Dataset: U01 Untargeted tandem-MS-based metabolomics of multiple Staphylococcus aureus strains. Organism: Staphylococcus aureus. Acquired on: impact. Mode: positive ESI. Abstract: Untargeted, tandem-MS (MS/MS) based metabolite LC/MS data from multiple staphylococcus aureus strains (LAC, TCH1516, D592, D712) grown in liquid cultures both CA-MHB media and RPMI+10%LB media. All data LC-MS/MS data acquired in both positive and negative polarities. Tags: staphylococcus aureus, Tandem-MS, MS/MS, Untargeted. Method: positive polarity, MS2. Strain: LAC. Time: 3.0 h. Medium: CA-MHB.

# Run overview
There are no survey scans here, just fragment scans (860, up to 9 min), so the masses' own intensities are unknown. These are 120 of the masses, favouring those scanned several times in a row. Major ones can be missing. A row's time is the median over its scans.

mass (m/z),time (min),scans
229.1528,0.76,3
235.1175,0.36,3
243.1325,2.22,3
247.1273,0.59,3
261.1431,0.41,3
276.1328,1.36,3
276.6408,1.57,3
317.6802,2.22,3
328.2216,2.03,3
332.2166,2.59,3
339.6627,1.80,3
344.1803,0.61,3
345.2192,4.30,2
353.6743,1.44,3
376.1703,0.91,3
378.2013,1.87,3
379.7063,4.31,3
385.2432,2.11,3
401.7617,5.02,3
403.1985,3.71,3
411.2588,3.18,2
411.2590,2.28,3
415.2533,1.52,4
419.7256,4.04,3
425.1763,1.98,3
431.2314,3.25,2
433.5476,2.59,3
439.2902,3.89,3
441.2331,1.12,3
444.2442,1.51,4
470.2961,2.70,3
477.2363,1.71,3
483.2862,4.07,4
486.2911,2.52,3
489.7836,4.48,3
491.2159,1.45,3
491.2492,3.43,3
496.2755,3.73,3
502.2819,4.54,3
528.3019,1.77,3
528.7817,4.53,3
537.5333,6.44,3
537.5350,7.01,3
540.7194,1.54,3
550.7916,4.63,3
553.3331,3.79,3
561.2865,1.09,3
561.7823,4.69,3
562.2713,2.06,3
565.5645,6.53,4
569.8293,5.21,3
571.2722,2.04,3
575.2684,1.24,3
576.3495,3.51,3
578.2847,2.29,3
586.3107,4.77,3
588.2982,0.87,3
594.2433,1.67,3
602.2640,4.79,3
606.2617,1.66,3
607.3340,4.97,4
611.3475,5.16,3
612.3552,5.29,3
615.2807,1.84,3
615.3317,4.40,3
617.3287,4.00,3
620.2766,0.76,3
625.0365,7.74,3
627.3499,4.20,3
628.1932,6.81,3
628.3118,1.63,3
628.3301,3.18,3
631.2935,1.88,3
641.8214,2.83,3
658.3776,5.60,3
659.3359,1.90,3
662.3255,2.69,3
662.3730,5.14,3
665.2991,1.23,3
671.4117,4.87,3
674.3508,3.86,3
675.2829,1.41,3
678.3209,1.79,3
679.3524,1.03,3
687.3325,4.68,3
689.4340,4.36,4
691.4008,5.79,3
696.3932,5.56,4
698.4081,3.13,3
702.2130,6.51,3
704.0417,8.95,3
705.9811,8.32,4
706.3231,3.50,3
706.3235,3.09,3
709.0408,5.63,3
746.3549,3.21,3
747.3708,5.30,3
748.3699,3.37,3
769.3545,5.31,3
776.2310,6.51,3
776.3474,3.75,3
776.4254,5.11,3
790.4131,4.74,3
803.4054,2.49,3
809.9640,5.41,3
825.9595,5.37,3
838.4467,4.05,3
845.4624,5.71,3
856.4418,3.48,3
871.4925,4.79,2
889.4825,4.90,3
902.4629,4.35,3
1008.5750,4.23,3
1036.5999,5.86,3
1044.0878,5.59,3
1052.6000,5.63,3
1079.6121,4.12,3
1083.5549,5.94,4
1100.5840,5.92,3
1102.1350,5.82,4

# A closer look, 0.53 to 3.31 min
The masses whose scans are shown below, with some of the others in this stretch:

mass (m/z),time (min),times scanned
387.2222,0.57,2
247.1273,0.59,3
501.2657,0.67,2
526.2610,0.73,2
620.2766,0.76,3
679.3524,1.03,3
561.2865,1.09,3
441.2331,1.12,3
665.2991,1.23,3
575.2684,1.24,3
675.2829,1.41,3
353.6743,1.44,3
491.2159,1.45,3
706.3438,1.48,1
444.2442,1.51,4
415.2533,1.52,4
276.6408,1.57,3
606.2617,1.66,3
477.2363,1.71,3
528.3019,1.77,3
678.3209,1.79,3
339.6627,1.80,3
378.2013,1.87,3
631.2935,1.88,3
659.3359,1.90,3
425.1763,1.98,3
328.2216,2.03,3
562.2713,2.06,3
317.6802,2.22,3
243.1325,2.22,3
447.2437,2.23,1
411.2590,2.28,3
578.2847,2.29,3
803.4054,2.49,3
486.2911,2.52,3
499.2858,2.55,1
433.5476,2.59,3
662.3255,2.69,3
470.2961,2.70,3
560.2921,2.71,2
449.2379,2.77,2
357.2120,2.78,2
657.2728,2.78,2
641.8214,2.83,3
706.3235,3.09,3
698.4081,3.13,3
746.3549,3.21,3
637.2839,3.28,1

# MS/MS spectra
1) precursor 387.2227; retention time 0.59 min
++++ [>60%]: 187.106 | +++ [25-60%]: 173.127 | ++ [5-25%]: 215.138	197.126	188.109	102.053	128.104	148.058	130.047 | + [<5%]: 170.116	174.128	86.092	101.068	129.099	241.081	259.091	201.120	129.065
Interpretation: Ion C17H31N4O6+, likely [M+H]+ of C17H30N4O6; structure open. Likely class: Polypeptides.
Peaks: 215.138 = C10H19N2O3+; 187.106 = C8H15N2O3+; 173.127 = C8H17N2O2+; 170.116 = C9H16NO2+
Candidates for C17H30N4O6 [M+H]+, with the chance of each: CCC(C)C(NC(=O)C(N)CO)C(=O)N1CCCC1C(=O)NC(C)C(=O)O (in silico): 0.08; CC(C)CC(NC(=O)C(N)CO)C(=O)N1CCCC1C(=O)NC(C)C(=O)O (in silico): 0.07; CC(NC(=O)C1CCCN1C(=O)C(NC(=O)C(N)C(C)O)C(C)C)C(=O)O (in silico): 0.03; something else: 0.82

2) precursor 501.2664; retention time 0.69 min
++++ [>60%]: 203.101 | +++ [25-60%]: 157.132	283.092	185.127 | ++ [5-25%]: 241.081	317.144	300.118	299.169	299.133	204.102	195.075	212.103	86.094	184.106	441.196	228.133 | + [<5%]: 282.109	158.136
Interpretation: Ion C21H37N6O8+, likely [M+H]+ of C21H36N6O8; structure open. Likely class: Polypeptides.
Peaks: 441.196 = C19H29N4O8+ (C2H8N2 lost); 317.144 = C12H21N4O6+; 300.118 = C12H18N3O6+; 299.133 = C12H19N4O5+; 283.092 = C12H15N2O6+; 228.133 = C10H18N3O3+; 212.103 = C9H14N3O3+; 195.075 = C9H11N2O3+; 185.127 = C9H17N2O2+; 157.132 = C8H17N2O+
Candidates for C21H36N6O8 [M+H]+, with the chance of each: CC(C)CC(NC(=O)C(C)N)C(=O)NC(CC(N)=O)C(=O)N1CCCC1C(=O)NC(CO)C(=O)O (in silico): 0.07; CCC(C)C(NC(=O)C(C)N)C(=O)NC(CC(N)=O)C(=O)N1CCCC1C(=O)NC(CO)C(=O)O (in silico): 0.04; something else: 0.89

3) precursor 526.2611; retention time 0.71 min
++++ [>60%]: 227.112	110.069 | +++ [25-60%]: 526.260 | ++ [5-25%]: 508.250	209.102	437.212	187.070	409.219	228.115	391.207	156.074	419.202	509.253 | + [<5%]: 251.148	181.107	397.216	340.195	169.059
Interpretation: Ion C22H36N7O8+, likely [M+H]+ of C22H35N7O8; structure open. Likely class: Polypeptides.
Peaks: 526.260 = C22H36N7O8+ precursor; 508.250 = C22H34N7O7+ (H2O lost); 437.212 = C19H29N6O6+ (C3H7NO2 lost); 419.202 = C19H27N6O5+; 409.219 = C18H29N6O5+; 397.216 = C17H29N6O5+; 187.070 = C7H11N2O4+; 169.059 = C7H9N2O3+
Candidates for C22H35N7O8 [M+H]+, with the chance of each: CCC(C)C(NC(=O)CNC(=O)C(N)CCC(=O)O)C(=O)NC(Cc1cnc[nH]1)C(=O)NC(C)C(=O)O (in silico): 0.14; CC(C)CC(NC(=O)CNC(=O)C(N)CCC(=O)O)C(=O)NC(Cc1cnc[nH]1)C(=O)NC(C)C(=O)O: 0.08; something else: 0.78

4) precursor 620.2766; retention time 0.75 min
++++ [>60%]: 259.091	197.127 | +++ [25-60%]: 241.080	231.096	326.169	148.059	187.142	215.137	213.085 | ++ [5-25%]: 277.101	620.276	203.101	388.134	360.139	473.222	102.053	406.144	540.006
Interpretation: Ion C25H42N5O13+, likely [M+H]+ of C25H41N5O13; structure open. Likely class: Polypeptides.
Peaks: 620.276 = C25H42N5O13+ precursor; 406.144 = C15H24N3O10+; 388.134 = C15H22N3O9+; 360.139 = C14H22N3O8+; 326.169 = C15H24N3O5+; 259.091 = C10H15N2O6+; 241.080 = C10H13N2O5+; 231.096 = C9H15N2O5+; 215.137 = C10H19N2O3+; 213.085 = C9H13N2O4+; 203.101 = C8H15N2O4+; 197.127 = C10H17N2O2+; 187.142 = C9H19N2O2+

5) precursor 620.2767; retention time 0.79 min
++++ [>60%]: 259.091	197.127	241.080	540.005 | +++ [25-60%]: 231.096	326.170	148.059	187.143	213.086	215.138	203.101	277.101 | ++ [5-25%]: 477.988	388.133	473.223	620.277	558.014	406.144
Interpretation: Ion C25H42N5O13+, likely [M+H]+ of C25H41N5O13; structure open. Likely class: Polypeptides.
Peaks: 620.277 = C25H42N5O13+ precursor; 406.144 = C15H24N3O10+; 388.133 = C15H22N3O9+; 326.170 = C15H24N3O5+; 259.091 = C10H15N2O6+; 241.080 = C10H13N2O5+; 231.096 = C9H15N2O5+; 215.138 = C10H19N2O3+; 213.086 = C9H13N2O4+; 203.101 = C8H15N2O4+; 197.127 = C10H17N2O2+; 187.143 = C9H19N2O2+

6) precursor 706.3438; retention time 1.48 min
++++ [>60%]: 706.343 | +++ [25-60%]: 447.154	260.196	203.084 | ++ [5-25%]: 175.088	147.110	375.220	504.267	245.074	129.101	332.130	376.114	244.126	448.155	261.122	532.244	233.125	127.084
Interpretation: Ion C29H52N7O11S+, likely [M+H]+ of C29H51N7O11S; structure open. Likely class: Polypeptides.
Peaks: 706.343 = C29H52N7O11S+ precursor; 447.154 = C17H27N4O8S+; 261.122 = C14H17N2O3+; 260.196 = C12H26N3O3+; 129.101 = C6H13N2O+

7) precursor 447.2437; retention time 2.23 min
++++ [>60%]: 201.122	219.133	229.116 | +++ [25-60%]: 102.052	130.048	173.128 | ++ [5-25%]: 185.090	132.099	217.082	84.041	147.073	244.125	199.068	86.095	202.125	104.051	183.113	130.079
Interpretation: Ion C19H35N4O8+, likely [M+H]+ of C19H34N4O8; structure open.
Peaks: 229.116 = C10H17N2O4+; 219.133 = C9H19N2O4+; 217.082 = C8H13N2O5+; 201.122 = C9H17N2O3+; 185.090 = C8H13N2O3+; 183.113 = C9H15N2O2+; 173.128 = C8H17N2O2+; 130.048 = C5H8NO3+; 86.095 = C5H12N+

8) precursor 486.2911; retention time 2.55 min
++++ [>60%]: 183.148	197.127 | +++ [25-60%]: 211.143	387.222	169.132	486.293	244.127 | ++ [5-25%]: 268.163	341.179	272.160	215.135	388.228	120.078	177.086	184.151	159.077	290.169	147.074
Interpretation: Ion C22H40N5O7+, likely [M+H]+ of C22H39N5O7; structure open. Likely class: Polypeptides.
Peaks: 486.293 = C22H40N5O7+ precursor; 387.222 = C17H31N4O6+ (C5H9NO lost); 341.179 = C15H25N4O5+; 290.169 = C12H24N3O5+; 272.160 = C12H22N3O4+; 268.163 = C13H22N3O3+; 244.127 = C10H18N3O4+; 211.143 = C11H19N2O2+; 197.127 = C10H17N2O2+; 183.148 = C10H19N2O+; 177.086 = C6H13N2O4+; 169.132 = C9H17N2O+; 159.077 = C6H11N2O3+

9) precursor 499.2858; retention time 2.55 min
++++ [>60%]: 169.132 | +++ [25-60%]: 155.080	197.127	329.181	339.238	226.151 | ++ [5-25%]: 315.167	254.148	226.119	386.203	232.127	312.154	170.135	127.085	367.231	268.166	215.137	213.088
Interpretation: Ion C22H39N6O7+, likely [M+H]+ of C22H38N6O7; structure open.
Peaks: 329.181 = C14H25N4O5+; 315.167 = C13H23N4O5+; 312.154 = C14H22N3O5+; 254.148 = C12H20N3O3+; 232.127 = C9H18N3O4+; 226.151 = C6H20N5O4+; 197.127 = C10H17N2O2+; 169.132 = C9H17N2O+; 155.080 = C7H11N2O2+

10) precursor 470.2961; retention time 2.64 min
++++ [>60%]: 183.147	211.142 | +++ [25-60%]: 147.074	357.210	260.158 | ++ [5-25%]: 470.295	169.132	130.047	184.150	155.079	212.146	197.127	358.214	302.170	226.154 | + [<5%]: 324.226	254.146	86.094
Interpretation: Ion C22H40N5O6+, likely [M+H]+ of C22H39N5O6; structure open. Likely class: Polypeptides.
Peaks: 470.295 = C22H40N5O6+ precursor; 357.210 = C16H29N4O5+; 324.226 = C17H30N3O3+; 302.170 = C13H24N3O5+; 260.158 = C11H22N3O4+; 254.146 = C7H20N5O5+; 226.154 = C11H20N3O2+; 211.142 = C11H19N2O2+; 197.127 = C10H17N2O2+; 169.132 = C9H17N2O+

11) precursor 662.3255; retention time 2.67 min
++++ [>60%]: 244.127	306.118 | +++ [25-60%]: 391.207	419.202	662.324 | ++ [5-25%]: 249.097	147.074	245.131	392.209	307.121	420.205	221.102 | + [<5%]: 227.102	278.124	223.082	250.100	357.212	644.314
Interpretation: Ion C29H44N9O9+, likely [M+H]+ of C29H43N9O9; structure open. Likely class: Polypeptides.
Candidates for C29H43N9O9 [M+H]+, with the chance of each: CC(C)CC(NC(=O)CNC(=O)C(Cc1cnc[nH]1)NC(=O)C1CCC(=O)N1)C(=O)N1CCCC1C(=O)NC(CCC(N)=O)C(=O)O (in silico): 0.12; CCC(C)C(NC(=O)CNC(=O)C(Cc1cnc[nH]1)NC(=O)C1CCC(=O)N1)C(=O)N1CCCC1C(=O)NC(CCC(N)=O)C(=O)O (in silico): 0.09; something else: 0.79

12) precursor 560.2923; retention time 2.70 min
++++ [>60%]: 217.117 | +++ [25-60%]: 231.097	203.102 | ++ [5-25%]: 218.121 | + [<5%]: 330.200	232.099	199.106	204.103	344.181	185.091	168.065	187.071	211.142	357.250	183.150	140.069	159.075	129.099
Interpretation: Ion C24H42N5O10+, likely [M+H]+ of C24H41N5O10; structure open. Likely class: Polypeptides.
Peaks: 330.200 = C15H28N3O5+; 231.097 = C9H15N2O5+; 217.117 = C9H17N2O4+; 203.102 = C8H15N2O4+; 199.106 = C9H15N2O3+
Candidates for C24H41N5O10 [M+H]+, with the chance of each: CCC(C)C(NC(=O)C(CCC(=O)O)NC(=O)C(N)C(C)O)C(=O)N1CCCC1C(=O)NC(C(=O)O)C(C)O (in silico): 0.12; CC(C)CC(NC(=O)C(CCC(=O)O)NC(=O)C(N)C(C)O)C(=O)N1CCCC1C(=O)NC(C(=O)O)C(C)O (in silico): 0.07; something else: 0.81

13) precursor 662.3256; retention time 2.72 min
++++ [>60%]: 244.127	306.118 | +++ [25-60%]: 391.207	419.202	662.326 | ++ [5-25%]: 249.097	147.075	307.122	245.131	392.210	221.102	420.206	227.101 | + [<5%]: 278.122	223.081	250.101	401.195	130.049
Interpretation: Ion C29H44N9O9+, likely [M+H]+ of C29H43N9O9; structure open. Likely class: Polypeptides.
Candidates for C29H43N9O9 [M+H]+, with the chance of each: CC(C)CC(NC(=O)CNC(=O)C(Cc1cnc[nH]1)NC(=O)C1CCC(=O)N1)C(=O)N1CCCC1C(=O)NC(CCC(N)=O)C(=O)O (in silico): 0.12; CCC(C)C(NC(=O)CNC(=O)C(Cc1cnc[nH]1)NC(=O)C1CCC(=O)N1)C(=O)N1CCCC1C(=O)NC(CCC(N)=O)C(=O)O (in silico): 0.09; something else: 0.79

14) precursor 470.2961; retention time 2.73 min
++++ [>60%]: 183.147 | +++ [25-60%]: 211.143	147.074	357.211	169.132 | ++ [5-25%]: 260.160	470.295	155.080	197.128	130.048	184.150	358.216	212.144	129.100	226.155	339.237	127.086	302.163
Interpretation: Ion C22H40N5O6+, likely [M+H]+ of C22H39N5O6; structure open.
Peaks: 470.295 = C22H40N5O6+ precursor; 357.211 = C16H29N4O5+; 339.237 = C17H31N4O3+; 260.160 = C11H22N3O4+; 226.155 = C11H20N3O2+; 211.143 = C11H19N2O2+; 197.128 = C10H17N2O2+; 183.147 = C10H19N2O+; 169.132 = C9H17N2O+; 155.080 = C7H11N2O2+; 127.086 = C6H11N2O+

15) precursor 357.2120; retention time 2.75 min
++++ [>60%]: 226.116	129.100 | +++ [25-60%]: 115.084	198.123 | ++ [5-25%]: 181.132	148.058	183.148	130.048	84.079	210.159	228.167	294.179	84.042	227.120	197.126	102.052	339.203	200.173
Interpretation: Ion C16H29N4O5+, likely [M+H]+ of C16H28N4O5; structure open.
Peaks: 339.203 = C16H27N4O4+ (H2O lost); 294.179 = C15H24N3O3+ (CH5NO2 lost); 228.167 = C11H22N3O2+; 226.116 = C10H16N3O3+; 210.159 = C11H20N3O+; 200.173 = C10H22N3O+; 198.123 = C9H16N3O2+; 197.126 = C10H17N2O2+; 183.148 = C10H19N2O+; 181.132 = C10H17N2O+; 84.079 = C5H10N+
Candidates for C16H28N4O5 [M+H]+, with the chance of each: Pro-Gln-Ile, CCC(C)C(NC(=O)C(CCC(N)=O)NC(=O)C1CCCN1)C(=O)O: 0.17; something else: 0.83

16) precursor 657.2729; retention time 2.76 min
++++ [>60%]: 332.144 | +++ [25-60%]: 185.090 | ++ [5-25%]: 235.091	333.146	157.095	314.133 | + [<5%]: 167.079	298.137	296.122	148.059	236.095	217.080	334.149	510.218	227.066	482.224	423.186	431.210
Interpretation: Ion formula C27H41N6O13+; adduct and structure open. Likely class: Peptidomimetics.
Peaks: 314.133 = C13H20N3O6+; 185.090 = C8H13N2O3+

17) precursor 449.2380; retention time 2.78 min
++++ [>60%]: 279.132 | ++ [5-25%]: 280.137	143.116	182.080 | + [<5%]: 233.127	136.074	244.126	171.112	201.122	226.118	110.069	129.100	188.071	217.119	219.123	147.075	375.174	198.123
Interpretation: Ion C22H33N4O6+, likely [M+H]+ of C22H32N4O6; structure open. Likely class: Polypeptides.
Peaks: 279.132 = C14H19N2O4+; 233.127 = C13H17N2O2+; 182.080 = C9H12NO3+; 143.116 = C7H15N2O+
Candidates for C22H32N4O6 [M+H]+, with the chance of each: CCC(C)C(NC(=O)CN)C(=O)N1CCCC1C(=O)NC(Cc1ccc(O)cc1)C(=O)O (in silico): 0.17; CC(N)C(=O)NC(C(=O)N1CCCC1C(=O)NC(Cc1ccc(O)cc1)C(=O)O)C(C)C (in silico): 0.03; CC(C)CC(NC(=O)CN)C(=O)N1CCCC1C(=O)NC(Cc1ccc(O)cc1)C(=O)O (in silico): 0.03; something else: 0.77

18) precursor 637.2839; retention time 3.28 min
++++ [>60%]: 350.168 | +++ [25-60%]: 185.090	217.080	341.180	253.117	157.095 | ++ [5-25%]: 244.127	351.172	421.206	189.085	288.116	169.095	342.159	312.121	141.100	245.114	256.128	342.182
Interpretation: Ion C28H41N6O11+, likely [M+H]+ of C28H40N6O11; structure open.
Peaks: 256.128 = C11H18N3O4+; 244.127 = C10H18N3O4+; 185.090 = C8H13N2O3+; 169.095 = C8H13N2O2+
Candidates for C28H40N6O11 [M+H]+, with the chance of each: CC(NC(=O)C(CC(=O)O)NC(=O)C(N)C(C)O)C(=O)N1CCCC1C(=O)NC(CO)C(=O)NC(Cc1ccccc1)C(=O)O (in silico): 0.10; something else: 0.90

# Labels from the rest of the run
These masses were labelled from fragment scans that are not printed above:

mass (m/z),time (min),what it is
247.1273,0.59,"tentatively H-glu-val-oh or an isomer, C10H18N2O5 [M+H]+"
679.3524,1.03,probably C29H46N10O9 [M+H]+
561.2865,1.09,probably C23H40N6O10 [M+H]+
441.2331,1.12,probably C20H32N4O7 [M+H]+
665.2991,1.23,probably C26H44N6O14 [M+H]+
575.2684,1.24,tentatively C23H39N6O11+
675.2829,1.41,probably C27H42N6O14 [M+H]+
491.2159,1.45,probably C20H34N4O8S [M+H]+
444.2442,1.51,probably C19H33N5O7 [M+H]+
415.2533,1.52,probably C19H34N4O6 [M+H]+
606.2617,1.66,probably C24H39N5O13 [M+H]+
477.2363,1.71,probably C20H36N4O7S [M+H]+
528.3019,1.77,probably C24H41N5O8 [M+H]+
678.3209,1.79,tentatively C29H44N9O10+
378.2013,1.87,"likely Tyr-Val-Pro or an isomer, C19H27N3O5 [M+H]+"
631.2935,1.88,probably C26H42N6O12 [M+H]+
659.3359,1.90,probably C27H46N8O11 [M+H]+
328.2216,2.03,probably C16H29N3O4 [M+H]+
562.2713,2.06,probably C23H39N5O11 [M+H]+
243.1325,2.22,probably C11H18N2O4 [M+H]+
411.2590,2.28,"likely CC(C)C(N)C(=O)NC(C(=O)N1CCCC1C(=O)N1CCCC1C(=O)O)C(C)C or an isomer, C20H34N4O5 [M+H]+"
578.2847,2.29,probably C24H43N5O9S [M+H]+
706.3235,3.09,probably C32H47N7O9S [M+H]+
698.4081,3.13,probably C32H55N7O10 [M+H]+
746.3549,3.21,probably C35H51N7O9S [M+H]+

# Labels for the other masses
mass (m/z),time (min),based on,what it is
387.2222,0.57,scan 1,probably C17H30N4O6 [M+H]+
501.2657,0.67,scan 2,probably C21H36N6O8 [M+H]+
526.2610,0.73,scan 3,probably C22H35N7O8 [M+H]+
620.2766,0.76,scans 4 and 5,probably C25H41N5O13 [M+H]+
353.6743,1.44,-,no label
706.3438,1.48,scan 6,probably C29H51N7O11S [M+H]+
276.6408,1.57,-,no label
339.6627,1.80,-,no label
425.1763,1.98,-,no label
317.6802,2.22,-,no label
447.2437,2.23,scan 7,probably C19H34N4O8 [M+H]+
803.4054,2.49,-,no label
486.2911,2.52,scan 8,probably C22H39N5O7 [M+H]+
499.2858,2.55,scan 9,probably C22H38N6O7 [M+H]+
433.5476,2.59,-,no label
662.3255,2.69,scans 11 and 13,probably C29H43N9O9 [M+H]+
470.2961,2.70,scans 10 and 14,probably C22H39N5O6 [M+H]+
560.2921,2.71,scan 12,probably C24H41N5O10 [M+H]+
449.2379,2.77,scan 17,probably C22H32N4O6 [M+H]+
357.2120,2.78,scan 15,probably C16H28N4O5 [M+H]+
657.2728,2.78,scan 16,C27H41N6O13+
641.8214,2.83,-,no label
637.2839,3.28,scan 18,probably C28H40N6O11 [M+H]+